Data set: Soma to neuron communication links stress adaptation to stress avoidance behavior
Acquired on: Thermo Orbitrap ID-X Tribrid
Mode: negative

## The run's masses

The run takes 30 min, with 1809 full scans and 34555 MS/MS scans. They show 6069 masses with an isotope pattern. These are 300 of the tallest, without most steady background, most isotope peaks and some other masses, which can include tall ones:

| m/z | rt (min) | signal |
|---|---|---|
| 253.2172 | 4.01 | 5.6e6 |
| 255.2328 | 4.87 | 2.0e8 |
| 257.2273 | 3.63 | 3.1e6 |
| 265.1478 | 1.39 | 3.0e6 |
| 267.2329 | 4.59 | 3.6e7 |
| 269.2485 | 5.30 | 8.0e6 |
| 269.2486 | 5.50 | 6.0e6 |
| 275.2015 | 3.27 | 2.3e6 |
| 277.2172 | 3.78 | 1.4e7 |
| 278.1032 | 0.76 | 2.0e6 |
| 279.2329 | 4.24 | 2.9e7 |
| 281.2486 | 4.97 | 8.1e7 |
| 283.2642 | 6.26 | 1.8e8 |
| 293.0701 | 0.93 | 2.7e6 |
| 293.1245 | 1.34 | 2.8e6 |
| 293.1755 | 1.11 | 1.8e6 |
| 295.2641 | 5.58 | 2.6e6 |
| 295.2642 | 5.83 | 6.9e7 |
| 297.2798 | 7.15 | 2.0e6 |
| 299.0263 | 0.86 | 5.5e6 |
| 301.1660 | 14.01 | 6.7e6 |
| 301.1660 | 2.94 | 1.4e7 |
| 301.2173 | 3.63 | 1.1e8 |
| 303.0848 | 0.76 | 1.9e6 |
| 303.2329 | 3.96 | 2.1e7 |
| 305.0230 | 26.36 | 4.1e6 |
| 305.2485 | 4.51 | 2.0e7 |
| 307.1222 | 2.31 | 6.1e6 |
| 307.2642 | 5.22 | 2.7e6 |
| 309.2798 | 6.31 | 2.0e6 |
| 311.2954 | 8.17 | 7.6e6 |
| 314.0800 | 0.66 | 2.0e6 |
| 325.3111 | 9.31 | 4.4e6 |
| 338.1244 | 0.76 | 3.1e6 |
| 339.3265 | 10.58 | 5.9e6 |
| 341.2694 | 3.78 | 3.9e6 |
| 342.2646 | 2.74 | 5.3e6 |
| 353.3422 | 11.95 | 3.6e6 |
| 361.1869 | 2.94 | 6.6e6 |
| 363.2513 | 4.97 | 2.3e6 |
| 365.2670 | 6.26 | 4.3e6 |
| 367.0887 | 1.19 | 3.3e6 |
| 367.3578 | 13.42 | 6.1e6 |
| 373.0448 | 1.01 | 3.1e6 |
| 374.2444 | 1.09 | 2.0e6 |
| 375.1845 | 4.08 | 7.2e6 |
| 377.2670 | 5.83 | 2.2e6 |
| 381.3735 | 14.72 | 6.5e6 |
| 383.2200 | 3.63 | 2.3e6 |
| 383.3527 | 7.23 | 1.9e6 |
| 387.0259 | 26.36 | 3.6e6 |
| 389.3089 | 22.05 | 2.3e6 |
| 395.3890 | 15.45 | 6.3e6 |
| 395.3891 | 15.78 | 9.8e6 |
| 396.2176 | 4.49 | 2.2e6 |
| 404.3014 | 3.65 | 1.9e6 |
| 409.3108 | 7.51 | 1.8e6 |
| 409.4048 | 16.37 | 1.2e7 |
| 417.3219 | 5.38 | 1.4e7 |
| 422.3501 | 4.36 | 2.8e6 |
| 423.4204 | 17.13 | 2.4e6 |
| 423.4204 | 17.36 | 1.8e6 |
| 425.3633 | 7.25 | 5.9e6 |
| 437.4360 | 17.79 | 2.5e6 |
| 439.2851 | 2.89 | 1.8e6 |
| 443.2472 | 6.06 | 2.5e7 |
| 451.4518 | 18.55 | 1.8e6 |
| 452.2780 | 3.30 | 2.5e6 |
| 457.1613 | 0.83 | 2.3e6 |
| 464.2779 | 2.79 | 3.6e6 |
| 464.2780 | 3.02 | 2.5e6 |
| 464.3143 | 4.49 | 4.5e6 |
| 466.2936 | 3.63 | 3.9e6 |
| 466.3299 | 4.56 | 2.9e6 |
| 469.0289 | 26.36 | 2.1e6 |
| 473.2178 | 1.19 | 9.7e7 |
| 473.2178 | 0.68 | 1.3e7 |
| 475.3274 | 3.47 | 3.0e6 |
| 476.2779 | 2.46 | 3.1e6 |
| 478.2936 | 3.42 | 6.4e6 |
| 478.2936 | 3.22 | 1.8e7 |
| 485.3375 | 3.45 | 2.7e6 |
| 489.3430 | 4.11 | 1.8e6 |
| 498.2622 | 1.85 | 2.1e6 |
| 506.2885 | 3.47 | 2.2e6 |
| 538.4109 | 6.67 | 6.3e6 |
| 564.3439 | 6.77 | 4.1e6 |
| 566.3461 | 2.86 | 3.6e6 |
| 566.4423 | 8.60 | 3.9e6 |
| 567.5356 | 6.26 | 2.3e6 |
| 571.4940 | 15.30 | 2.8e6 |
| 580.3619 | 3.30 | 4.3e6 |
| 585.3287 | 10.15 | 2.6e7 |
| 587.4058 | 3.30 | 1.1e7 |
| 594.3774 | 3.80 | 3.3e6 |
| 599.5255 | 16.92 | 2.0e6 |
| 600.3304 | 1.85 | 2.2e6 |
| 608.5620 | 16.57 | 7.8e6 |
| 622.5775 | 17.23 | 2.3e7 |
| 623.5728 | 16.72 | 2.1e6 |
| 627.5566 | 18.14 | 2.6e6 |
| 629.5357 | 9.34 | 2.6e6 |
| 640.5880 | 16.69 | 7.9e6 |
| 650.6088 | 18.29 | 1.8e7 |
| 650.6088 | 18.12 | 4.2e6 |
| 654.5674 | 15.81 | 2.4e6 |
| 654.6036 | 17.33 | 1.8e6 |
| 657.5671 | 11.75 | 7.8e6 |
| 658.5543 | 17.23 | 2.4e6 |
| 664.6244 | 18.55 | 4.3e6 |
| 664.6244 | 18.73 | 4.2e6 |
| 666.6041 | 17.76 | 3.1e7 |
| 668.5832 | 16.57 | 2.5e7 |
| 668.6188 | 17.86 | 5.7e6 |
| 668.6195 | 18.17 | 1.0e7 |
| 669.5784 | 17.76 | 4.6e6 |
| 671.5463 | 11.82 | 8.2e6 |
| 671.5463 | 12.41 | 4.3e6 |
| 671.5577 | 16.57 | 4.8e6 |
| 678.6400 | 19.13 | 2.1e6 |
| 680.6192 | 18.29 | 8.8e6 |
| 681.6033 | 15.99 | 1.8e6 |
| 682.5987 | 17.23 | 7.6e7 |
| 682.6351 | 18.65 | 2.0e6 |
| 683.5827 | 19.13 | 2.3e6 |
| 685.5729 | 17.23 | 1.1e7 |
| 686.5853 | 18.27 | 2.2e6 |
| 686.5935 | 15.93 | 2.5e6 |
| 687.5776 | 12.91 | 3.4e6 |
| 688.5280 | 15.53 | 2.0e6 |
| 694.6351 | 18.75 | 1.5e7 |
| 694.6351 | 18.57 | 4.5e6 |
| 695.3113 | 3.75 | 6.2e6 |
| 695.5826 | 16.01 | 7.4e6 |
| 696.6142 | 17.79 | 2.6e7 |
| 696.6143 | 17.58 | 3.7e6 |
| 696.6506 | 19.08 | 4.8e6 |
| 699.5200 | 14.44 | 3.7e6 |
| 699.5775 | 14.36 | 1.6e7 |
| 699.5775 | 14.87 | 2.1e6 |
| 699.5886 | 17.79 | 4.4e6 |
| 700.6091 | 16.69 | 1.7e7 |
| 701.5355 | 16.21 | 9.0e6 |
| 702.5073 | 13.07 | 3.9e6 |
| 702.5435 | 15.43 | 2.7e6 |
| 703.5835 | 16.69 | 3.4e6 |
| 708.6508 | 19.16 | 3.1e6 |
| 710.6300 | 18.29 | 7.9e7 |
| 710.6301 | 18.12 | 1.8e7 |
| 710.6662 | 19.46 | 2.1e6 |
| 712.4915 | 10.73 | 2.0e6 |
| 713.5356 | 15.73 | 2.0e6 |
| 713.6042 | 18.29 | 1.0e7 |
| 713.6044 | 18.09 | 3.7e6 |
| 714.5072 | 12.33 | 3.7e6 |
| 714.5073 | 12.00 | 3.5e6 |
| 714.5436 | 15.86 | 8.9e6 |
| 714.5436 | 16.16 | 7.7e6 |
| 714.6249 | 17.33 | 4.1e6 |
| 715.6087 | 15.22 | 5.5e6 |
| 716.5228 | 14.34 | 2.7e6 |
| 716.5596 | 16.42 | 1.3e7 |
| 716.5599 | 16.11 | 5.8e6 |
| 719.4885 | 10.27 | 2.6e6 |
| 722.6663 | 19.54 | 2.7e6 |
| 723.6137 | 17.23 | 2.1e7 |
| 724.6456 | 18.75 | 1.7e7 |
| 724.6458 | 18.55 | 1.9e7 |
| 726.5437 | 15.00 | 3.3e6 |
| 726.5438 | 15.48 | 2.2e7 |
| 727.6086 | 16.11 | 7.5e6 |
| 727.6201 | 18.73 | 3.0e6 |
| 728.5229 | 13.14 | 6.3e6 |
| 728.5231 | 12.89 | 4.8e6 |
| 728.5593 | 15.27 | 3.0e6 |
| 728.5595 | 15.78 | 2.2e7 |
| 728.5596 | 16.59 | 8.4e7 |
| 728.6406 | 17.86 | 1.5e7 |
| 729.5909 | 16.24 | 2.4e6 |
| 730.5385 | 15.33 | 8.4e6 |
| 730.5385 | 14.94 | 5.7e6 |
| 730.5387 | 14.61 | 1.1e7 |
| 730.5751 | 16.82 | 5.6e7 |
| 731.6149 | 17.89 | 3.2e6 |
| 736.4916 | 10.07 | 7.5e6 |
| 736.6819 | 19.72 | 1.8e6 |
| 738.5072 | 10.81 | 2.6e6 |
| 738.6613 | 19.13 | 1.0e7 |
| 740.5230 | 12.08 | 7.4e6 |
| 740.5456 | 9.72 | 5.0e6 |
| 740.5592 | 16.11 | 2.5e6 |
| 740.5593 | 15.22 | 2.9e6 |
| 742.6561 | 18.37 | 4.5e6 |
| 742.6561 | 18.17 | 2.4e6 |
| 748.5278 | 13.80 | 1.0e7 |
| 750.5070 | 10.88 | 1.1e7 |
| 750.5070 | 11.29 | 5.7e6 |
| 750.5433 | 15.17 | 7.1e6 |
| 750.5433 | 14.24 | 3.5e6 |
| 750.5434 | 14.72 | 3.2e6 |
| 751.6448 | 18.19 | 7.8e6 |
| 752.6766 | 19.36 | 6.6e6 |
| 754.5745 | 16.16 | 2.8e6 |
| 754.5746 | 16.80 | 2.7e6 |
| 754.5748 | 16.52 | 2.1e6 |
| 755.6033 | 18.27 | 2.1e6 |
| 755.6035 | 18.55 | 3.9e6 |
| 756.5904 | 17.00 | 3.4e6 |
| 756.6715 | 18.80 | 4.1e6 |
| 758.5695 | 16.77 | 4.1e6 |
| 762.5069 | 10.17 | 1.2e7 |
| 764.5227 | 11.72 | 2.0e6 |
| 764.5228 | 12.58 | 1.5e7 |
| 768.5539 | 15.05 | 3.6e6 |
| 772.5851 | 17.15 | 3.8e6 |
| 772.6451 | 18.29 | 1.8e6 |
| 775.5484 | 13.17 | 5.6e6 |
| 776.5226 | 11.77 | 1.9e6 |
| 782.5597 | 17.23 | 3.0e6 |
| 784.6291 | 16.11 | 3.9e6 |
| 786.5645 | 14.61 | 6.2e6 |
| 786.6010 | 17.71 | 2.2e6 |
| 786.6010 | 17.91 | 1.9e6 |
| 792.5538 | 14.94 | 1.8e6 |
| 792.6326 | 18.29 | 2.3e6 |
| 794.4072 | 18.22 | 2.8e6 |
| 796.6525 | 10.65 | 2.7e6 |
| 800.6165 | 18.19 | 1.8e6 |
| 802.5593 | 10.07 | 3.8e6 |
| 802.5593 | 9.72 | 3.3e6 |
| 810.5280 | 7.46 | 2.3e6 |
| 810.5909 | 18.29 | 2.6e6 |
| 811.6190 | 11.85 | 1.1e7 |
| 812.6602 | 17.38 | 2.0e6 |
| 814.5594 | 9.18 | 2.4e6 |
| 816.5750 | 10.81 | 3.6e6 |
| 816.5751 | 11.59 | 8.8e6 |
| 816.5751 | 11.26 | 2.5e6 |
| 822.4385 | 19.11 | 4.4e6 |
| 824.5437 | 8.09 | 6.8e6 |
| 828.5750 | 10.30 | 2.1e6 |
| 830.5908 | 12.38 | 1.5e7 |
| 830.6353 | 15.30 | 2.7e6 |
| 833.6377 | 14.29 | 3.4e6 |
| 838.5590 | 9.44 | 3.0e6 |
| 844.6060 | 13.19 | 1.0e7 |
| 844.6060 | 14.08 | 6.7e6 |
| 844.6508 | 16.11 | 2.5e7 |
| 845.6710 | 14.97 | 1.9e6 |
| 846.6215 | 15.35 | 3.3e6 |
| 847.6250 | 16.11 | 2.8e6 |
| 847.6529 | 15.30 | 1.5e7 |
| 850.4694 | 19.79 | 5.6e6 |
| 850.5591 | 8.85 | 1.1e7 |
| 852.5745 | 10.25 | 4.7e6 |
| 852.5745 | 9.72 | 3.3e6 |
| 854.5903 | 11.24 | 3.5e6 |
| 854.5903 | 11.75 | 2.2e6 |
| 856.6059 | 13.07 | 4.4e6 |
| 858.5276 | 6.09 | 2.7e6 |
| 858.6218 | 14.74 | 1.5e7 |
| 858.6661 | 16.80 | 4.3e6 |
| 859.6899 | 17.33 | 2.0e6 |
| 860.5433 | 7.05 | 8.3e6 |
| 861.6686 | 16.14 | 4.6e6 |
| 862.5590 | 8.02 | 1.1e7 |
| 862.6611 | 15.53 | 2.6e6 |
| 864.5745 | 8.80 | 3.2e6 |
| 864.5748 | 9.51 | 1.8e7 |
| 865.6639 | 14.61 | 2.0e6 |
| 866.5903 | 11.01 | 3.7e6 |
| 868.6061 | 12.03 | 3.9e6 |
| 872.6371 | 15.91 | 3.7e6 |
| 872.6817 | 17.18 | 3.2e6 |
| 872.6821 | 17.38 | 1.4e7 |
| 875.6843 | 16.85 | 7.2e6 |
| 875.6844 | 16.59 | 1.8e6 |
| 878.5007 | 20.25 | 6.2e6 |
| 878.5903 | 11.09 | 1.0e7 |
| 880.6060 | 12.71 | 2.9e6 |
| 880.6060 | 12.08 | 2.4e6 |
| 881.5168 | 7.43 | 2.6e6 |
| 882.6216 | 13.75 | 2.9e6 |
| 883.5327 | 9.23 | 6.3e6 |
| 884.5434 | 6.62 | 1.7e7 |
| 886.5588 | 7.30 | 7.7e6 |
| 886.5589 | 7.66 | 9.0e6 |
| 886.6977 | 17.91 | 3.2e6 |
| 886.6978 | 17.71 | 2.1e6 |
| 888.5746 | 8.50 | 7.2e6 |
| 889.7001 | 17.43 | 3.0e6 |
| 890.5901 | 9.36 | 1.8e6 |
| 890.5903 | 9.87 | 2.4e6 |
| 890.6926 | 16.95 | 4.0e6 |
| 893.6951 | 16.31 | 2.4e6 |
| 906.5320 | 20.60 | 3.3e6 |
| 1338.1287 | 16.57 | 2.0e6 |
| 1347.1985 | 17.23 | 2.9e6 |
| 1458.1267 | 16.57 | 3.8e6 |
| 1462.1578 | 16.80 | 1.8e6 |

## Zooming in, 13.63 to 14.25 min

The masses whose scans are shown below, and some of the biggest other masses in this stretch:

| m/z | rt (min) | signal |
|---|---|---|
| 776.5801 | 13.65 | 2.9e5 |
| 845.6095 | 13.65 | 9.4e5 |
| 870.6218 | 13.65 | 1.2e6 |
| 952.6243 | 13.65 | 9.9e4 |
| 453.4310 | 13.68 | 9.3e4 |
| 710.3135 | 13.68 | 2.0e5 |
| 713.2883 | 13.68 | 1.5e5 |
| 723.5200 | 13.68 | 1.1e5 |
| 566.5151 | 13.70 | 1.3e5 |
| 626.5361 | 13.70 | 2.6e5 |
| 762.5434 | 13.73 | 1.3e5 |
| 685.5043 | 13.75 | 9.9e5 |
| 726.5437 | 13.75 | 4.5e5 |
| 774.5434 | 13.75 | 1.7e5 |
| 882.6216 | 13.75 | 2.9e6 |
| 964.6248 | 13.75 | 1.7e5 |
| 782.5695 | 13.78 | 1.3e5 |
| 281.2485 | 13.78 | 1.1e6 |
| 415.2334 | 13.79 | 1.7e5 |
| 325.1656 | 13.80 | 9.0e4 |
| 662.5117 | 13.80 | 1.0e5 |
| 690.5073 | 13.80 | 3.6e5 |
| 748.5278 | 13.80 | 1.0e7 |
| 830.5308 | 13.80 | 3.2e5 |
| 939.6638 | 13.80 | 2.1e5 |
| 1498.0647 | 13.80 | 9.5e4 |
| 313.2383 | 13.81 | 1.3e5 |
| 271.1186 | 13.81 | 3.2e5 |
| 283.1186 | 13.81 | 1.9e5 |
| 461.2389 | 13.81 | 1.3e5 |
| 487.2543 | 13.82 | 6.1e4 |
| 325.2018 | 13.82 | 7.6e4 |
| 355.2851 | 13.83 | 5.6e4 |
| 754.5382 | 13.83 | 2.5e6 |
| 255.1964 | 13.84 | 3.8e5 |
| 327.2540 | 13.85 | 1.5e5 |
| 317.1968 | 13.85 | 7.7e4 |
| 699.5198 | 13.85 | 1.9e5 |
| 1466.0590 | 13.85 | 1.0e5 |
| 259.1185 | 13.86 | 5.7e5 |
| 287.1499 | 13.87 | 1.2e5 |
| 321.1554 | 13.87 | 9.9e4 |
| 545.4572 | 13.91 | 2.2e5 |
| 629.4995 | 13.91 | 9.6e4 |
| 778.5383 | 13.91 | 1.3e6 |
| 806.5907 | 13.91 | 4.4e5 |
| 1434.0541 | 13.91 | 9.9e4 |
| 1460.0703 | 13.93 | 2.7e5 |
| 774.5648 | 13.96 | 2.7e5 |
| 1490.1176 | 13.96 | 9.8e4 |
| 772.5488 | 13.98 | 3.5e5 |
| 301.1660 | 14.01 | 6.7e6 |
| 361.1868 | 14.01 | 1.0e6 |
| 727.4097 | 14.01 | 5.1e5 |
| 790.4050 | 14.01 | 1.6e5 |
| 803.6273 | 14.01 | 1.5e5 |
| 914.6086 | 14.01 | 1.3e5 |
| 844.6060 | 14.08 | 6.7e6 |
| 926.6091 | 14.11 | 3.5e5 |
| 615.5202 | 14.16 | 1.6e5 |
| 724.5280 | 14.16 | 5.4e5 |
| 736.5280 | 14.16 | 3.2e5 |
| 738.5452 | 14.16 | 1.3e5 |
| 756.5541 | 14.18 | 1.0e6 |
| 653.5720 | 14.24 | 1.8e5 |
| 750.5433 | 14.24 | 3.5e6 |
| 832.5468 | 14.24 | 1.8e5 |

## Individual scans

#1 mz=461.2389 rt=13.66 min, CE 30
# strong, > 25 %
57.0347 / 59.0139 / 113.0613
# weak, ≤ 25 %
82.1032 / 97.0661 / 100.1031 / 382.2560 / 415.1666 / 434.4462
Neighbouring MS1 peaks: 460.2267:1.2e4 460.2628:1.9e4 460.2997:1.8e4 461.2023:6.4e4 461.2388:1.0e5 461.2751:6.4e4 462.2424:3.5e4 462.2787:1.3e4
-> Tentative composition C22H37O10-. The spectrum may be mixed.
Assigned peaks:
57.0347 C3H5O-
59.0139 C2H3O2-
97.0661 C6H9O-
113.0613 C6H9O2-

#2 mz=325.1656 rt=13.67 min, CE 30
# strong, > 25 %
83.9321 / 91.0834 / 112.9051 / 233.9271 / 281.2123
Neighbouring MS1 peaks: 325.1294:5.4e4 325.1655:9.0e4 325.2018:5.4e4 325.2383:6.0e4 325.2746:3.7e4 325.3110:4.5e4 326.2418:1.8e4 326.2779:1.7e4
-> Tentative composition C17H25O6-. This ion alone may not settle the call. Some main peaks are unassigned, so the spectrum may be mixed. The spectrum may be mixed.

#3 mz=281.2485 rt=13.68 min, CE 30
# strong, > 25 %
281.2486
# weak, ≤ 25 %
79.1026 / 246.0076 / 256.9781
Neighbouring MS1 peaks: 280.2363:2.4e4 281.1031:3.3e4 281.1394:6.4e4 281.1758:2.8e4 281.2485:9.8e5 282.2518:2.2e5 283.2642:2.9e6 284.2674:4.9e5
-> Tentative composition C18H33O2-. A better scan would help confirm this.

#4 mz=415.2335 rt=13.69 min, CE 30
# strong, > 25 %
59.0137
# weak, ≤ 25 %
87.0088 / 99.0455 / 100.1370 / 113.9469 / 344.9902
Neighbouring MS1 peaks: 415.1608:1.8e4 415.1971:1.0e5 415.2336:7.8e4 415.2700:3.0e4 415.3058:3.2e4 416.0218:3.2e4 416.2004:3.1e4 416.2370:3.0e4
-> Tentative composition C21H35O8-. The spectrum may be mixed.
Assigned peaks:
59.0137 C2H3O2-
87.0088 C3H3O3-
99.0455 C5H7O2-

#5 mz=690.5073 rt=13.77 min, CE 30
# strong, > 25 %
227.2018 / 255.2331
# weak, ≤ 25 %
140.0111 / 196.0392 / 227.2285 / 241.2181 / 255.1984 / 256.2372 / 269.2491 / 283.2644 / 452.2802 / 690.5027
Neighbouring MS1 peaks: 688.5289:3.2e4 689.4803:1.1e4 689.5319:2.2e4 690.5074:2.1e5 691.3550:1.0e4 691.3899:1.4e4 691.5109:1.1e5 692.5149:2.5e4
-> Level 3: PE 16:0_16:0 | C37H74NO8P | [M-H]-. The spectrum gives chain length, not branching or attachment site.
Assigned peaks:
227.2018 C14H27O2-
241.2181 C15H29O2-
255.2331 C16H31O2-
283.2644 C18H35O2-
690.5027 C37H73NO8P- precursor

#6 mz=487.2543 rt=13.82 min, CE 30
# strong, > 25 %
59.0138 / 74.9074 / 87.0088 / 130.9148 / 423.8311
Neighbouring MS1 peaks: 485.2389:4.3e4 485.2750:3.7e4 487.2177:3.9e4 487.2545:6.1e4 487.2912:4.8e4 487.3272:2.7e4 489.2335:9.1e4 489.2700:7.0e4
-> Tentative composition C24H39O10-. The spectrum may be mixed.
Assigned peaks:
59.0138 C2H3O2-
87.0088 C3H3O3-

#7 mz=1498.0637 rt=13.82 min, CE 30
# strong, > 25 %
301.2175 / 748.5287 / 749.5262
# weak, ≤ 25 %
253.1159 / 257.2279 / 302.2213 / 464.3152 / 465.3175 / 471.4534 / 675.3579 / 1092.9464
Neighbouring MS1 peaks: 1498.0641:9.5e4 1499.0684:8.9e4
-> Tentative composition C86H151N2O14P2-. Likely class: Glycerophospholipids. This ion alone may not settle the call.
Assigned peaks:
257.2279 C19H29-
464.3152 C23H47NO6P-
471.4534 C28H59N2O3-

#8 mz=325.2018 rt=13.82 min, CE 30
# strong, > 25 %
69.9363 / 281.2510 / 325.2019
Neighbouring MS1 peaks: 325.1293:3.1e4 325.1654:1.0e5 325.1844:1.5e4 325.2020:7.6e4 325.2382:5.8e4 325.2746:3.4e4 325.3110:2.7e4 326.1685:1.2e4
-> Tentative composition C18H29O5-. This ion alone may not settle the call. The spectrum may be mixed.

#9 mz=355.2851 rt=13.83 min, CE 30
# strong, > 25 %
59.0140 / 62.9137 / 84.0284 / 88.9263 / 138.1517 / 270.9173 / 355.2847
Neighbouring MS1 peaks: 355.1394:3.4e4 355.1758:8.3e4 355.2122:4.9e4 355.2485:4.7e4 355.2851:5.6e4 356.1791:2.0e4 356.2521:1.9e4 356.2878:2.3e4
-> Tentative composition C21H39O4-. Some main peaks are unassigned, so the spectrum may be mixed. The spectrum may be mixed.

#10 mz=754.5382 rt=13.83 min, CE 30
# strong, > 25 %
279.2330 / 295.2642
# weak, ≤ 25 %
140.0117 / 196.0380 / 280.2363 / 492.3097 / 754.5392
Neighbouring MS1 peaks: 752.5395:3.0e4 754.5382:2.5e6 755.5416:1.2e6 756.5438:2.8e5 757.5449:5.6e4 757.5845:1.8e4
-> PE 18:2_19:1, C42H78NO8P, [M-H]-; phosphatidylethanolamine by its class-specific fragments.
Assigned peaks:
279.2330 C18H31O2-
295.2642 C19H35O2-
492.3097 C24H47NO7P-
754.5392 C42H77NO8P- precursor

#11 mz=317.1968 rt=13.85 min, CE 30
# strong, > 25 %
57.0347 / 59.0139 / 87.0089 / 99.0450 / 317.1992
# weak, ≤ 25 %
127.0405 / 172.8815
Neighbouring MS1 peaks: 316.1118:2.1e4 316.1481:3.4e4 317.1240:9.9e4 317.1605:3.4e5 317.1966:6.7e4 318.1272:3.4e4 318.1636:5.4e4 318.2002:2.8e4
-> No confident match or formula. The spectrum may be mixed.

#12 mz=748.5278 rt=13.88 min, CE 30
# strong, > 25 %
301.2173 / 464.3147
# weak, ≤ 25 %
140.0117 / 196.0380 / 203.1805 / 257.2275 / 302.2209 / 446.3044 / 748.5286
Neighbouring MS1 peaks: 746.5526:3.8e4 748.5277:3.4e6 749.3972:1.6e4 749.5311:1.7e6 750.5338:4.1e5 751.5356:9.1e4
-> The ion is C43H75NO7P-. Likely class: Glycerophospholipids.
Assigned peaks:
257.2275 C19H29-
301.2173 C20H29O2-
446.3044 C23H45NO5P-
464.3147 C23H47NO6P-
748.5286 C43H75NO7P- precursor

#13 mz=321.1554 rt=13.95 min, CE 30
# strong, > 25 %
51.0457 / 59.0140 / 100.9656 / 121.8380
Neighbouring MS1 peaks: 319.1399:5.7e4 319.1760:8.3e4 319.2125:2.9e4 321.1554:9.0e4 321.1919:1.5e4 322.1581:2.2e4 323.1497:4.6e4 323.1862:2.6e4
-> The ion is C14H25O8-. A better scan would help confirm this.

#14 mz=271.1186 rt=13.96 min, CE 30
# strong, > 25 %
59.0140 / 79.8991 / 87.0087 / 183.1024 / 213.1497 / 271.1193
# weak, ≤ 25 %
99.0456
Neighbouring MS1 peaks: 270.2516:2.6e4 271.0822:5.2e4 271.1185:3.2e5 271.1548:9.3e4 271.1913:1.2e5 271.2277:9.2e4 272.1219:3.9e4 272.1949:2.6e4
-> Tentative composition C13H19O6-. The spectrum may be mixed.
Assigned peaks:
59.0140 C2H3O2-
87.0087 C3H3O3- loss of C10H16O3
99.0456 C5H7O2- loss of C8H12O4
183.1024 C10H15O3- loss of C3H4O3
271.1193 C13H19O6- precursor

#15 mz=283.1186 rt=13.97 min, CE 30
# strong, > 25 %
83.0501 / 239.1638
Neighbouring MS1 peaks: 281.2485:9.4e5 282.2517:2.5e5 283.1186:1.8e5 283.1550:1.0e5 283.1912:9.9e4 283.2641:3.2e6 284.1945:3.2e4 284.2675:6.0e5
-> The ion is C14H19O6-. A better scan would help confirm this. The spectrum may be mixed.
Assigned peaks:
83.0501 C5H7O-

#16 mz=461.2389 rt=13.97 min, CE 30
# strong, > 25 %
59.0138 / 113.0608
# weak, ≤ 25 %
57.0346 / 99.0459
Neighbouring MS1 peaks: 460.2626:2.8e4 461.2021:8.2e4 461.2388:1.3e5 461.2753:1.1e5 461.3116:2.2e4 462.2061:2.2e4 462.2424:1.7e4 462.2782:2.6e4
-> Tentative composition C22H37O10-. The spectrum may be mixed.
Assigned peaks:
57.0346 C3H5O-
59.0138 C2H3O2-
99.0459 C5H7O2-
113.0608 C6H9O2-

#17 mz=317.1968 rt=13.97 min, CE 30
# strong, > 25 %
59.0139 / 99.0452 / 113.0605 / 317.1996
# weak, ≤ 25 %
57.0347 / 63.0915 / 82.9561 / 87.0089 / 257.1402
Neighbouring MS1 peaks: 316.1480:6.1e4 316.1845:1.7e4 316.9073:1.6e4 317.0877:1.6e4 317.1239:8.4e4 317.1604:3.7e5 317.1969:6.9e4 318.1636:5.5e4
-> The ion is C16H29O6-.
Assigned peaks:
57.0347 C3H5O-
59.0139 C2H3O2-
87.0089 C3H3O3-
99.0452 C5H7O2-
113.0605 C6H9O2-
257.1402 C13H21O5- loss of C3H8O
317.1996 C16H29O6- precursor

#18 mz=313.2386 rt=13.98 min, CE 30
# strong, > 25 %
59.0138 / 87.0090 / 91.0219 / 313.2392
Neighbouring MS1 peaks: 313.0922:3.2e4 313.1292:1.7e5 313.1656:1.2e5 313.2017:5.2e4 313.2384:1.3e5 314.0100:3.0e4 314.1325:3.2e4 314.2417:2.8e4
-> Tentative composition C18H33O4-. The spectrum may be mixed.
Assigned peaks:
59.0138 C2H3O2-
87.0090 C3H3O3-
313.2392 C18H33O4- precursor

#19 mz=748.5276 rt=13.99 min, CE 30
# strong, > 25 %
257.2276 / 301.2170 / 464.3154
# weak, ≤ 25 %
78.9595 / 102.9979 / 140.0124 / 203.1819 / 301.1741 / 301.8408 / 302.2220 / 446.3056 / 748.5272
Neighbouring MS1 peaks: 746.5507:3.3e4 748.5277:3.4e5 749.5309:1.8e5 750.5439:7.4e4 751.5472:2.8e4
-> Ion C43H75NO7P-, likely [M-H]- of C43H76NO7P; structure open. Likely class: Glycerophospholipids.
Assigned peaks:
78.9595 O3P-
140.0124 C2H7NO4P-
257.2276 C19H29-
301.2170 C20H29O2-
464.3154 C23H47NO6P-
748.5272 C43H75NO7P- precursor

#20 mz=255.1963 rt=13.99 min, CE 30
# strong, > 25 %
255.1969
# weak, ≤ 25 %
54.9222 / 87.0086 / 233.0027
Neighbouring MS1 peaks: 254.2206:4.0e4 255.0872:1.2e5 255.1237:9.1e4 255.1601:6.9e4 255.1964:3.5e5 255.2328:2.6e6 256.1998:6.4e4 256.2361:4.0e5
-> Tentative composition C15H27O3-. The spectrum may be mixed.

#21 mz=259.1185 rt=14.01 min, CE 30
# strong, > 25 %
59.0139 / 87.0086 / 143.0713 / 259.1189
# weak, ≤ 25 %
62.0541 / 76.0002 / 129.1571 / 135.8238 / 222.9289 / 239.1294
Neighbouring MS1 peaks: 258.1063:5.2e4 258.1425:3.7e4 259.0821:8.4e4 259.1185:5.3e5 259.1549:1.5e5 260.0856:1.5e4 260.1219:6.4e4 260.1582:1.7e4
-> The ion is C12H19O6-.
Assigned peaks:
59.0139 C2H3O2-
87.0086 C3H3O3- loss of C9H16O3
143.0713 C7H11O3- loss of C5H8O3
259.1189 C12H19O6- precursor

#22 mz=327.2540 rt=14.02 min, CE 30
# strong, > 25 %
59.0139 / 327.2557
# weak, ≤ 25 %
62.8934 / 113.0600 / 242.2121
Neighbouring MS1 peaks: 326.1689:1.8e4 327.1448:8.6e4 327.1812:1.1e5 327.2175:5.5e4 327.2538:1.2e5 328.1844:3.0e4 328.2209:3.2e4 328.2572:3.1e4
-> The ion is C19H35O4-.
Assigned peaks:
59.0139 C2H3O2-
113.0600 C6H9O2-
327.2557 C19H35O4- precursor

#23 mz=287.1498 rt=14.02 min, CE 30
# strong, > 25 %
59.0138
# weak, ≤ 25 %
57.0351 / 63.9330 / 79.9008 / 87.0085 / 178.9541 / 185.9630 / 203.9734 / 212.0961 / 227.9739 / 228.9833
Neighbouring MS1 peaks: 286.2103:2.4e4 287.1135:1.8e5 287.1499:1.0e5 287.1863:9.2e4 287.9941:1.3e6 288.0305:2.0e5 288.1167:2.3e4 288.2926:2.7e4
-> Tentative composition C14H23O6-. The spectrum may be mixed.
Assigned peaks:
57.0351 C3H5O-
59.0138 C2H3O2-
87.0085 C3H3O3-

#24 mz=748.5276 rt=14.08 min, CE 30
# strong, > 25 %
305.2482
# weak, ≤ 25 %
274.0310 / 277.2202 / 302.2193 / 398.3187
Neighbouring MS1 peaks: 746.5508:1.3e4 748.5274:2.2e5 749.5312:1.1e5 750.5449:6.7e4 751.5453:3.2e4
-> [M-H]- of PE O-38:6, C43H76NO7P.
Assigned peaks:
305.2482 C20H33O2-

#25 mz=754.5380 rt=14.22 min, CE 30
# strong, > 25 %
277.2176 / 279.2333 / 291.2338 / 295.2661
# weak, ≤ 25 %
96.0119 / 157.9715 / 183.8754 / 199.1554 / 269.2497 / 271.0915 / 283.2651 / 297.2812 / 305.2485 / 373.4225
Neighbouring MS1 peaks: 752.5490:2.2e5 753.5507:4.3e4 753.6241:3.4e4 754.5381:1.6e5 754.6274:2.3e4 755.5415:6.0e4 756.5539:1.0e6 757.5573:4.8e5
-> Tentative composition C42H77NO8P-.
Assigned peaks:
277.2176 C18H29O2-
279.2333 C18H31O2-
283.2651 C18H35O2-
291.2338 C19H31O2-
305.2485 C20H33O2-

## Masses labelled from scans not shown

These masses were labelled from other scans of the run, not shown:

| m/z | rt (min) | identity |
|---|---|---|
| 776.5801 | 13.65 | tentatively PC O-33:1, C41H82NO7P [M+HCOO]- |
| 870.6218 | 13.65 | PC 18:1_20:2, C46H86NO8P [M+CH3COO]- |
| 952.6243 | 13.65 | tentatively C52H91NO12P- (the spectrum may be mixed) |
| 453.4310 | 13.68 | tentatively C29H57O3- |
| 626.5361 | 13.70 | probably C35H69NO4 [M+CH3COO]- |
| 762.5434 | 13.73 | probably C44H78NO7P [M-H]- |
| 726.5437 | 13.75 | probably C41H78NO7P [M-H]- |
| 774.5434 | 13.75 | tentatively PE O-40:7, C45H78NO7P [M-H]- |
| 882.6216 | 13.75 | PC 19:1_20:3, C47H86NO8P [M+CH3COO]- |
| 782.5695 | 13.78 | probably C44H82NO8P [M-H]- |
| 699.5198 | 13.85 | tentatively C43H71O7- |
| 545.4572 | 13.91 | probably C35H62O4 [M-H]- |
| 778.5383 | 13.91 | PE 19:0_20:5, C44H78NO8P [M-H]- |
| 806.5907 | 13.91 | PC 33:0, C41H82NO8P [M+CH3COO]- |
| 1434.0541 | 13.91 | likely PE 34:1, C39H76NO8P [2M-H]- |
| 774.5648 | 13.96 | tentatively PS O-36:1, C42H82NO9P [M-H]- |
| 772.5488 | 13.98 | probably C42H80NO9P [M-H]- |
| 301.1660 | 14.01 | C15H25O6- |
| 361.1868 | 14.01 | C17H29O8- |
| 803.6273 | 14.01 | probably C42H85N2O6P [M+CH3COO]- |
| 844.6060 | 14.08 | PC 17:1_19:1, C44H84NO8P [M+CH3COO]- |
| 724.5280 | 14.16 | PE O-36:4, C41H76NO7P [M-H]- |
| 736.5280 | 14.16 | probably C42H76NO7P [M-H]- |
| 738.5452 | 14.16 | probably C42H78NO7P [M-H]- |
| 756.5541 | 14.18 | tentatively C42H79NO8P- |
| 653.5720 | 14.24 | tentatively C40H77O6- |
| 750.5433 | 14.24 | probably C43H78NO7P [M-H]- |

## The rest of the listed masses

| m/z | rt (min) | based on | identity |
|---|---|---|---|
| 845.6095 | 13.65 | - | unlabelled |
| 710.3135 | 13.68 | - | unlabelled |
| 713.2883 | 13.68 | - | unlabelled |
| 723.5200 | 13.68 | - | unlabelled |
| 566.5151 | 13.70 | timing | probably [M-H]- of the molecule that gives 626.5361 (C35H69NO4) |
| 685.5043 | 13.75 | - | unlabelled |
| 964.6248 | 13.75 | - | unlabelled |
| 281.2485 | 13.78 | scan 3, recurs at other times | tentatively C18H33O2- (perhaps background, or a peak's tail) |
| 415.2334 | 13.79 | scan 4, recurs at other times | tentatively C21H35O8- (the spectrum may be mixed) (perhaps background, or a peak's tail) |
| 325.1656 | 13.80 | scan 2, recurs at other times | tentatively C17H25O6- (the spectrum may be mixed) (perhaps background, or a peak's tail) |
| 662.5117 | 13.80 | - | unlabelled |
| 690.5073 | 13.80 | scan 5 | PE 16:0_16:0, C37H74NO8P [M-H]- |
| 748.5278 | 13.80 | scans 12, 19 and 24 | PE O-38:6, C43H76NO7P [M-H]- |
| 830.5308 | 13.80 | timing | probably [M-H+CH3COONa]- of the molecule that gives 748.5278 (PE O-38:6) |
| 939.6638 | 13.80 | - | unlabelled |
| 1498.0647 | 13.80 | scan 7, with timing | probably [2M-H]- of the molecule that gives 748.5278 (PE O-38:6) |
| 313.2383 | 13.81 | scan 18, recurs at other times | tentatively C18H33O4- (the spectrum may be mixed) (perhaps background, or a peak's tail) |
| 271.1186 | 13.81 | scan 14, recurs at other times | tentatively C13H19O6- (the spectrum may be mixed) (perhaps background, or a peak's tail) |
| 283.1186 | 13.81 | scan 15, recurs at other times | probably C14H19O6- (the spectrum may be mixed) (perhaps background, or a peak's tail) |
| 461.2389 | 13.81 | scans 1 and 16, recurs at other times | tentatively C22H37O10- (the spectrum may be mixed) (perhaps background, or a peak's tail) |
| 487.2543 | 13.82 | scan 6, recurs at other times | tentatively C24H39O10- (the spectrum may be mixed) (perhaps background, or a peak's tail) |
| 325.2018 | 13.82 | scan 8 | tentatively C18H29O5- (the spectrum may be mixed) |
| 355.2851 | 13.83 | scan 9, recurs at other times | tentatively C21H39O4- (the spectrum may be mixed) (perhaps background, or a peak's tail) |
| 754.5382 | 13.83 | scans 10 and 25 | PE 18:2_19:1, C42H78NO8P [M-H]- |
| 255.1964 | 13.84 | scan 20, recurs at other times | tentatively C15H27O3- (the spectrum may be mixed) (perhaps background, or a peak's tail) |
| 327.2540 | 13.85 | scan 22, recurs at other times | C19H35O4- (perhaps background, or a peak's tail) |
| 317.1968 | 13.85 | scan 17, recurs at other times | C16H29O6- (perhaps background, or a peak's tail) |
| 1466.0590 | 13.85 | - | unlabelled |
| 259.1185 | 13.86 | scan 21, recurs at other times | C12H19O6- (perhaps background, or a peak's tail) |
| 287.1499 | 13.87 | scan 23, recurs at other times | tentatively C14H23O6- (the spectrum may be mixed) (perhaps background, or a peak's tail) |
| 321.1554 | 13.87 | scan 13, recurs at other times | probably C14H25O8- (perhaps background, or a peak's tail) |
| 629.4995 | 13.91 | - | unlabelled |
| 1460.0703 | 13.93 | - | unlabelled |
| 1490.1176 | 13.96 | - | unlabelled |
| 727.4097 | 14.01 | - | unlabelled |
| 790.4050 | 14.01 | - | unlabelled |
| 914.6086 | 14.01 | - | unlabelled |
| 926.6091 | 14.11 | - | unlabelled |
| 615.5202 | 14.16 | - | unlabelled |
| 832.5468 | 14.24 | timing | probably [M-H+CH3COONa]- of the molecule that gives 750.5433 (C43H78NO7P) |

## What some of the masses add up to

- At 13.70 min, 2 masses probably come from one molecule, C35H69NO4: 626.5361 [M+CH3COO]- and 566.5151 [M-H]-.
- At 13.80 min, 3 masses probably come from one molecule, PE O-38:6 (C43H76NO7P): 748.5278 [M-H]-, 830.5308 [M-H+CH3COONa]- and 1498.0647 [2M-H]-.
- At 14.24 min, 2 masses probably come from one molecule, C43H78NO7P: 750.5433 [M-H]- and 832.5468 [M-H+CH3COONa]-.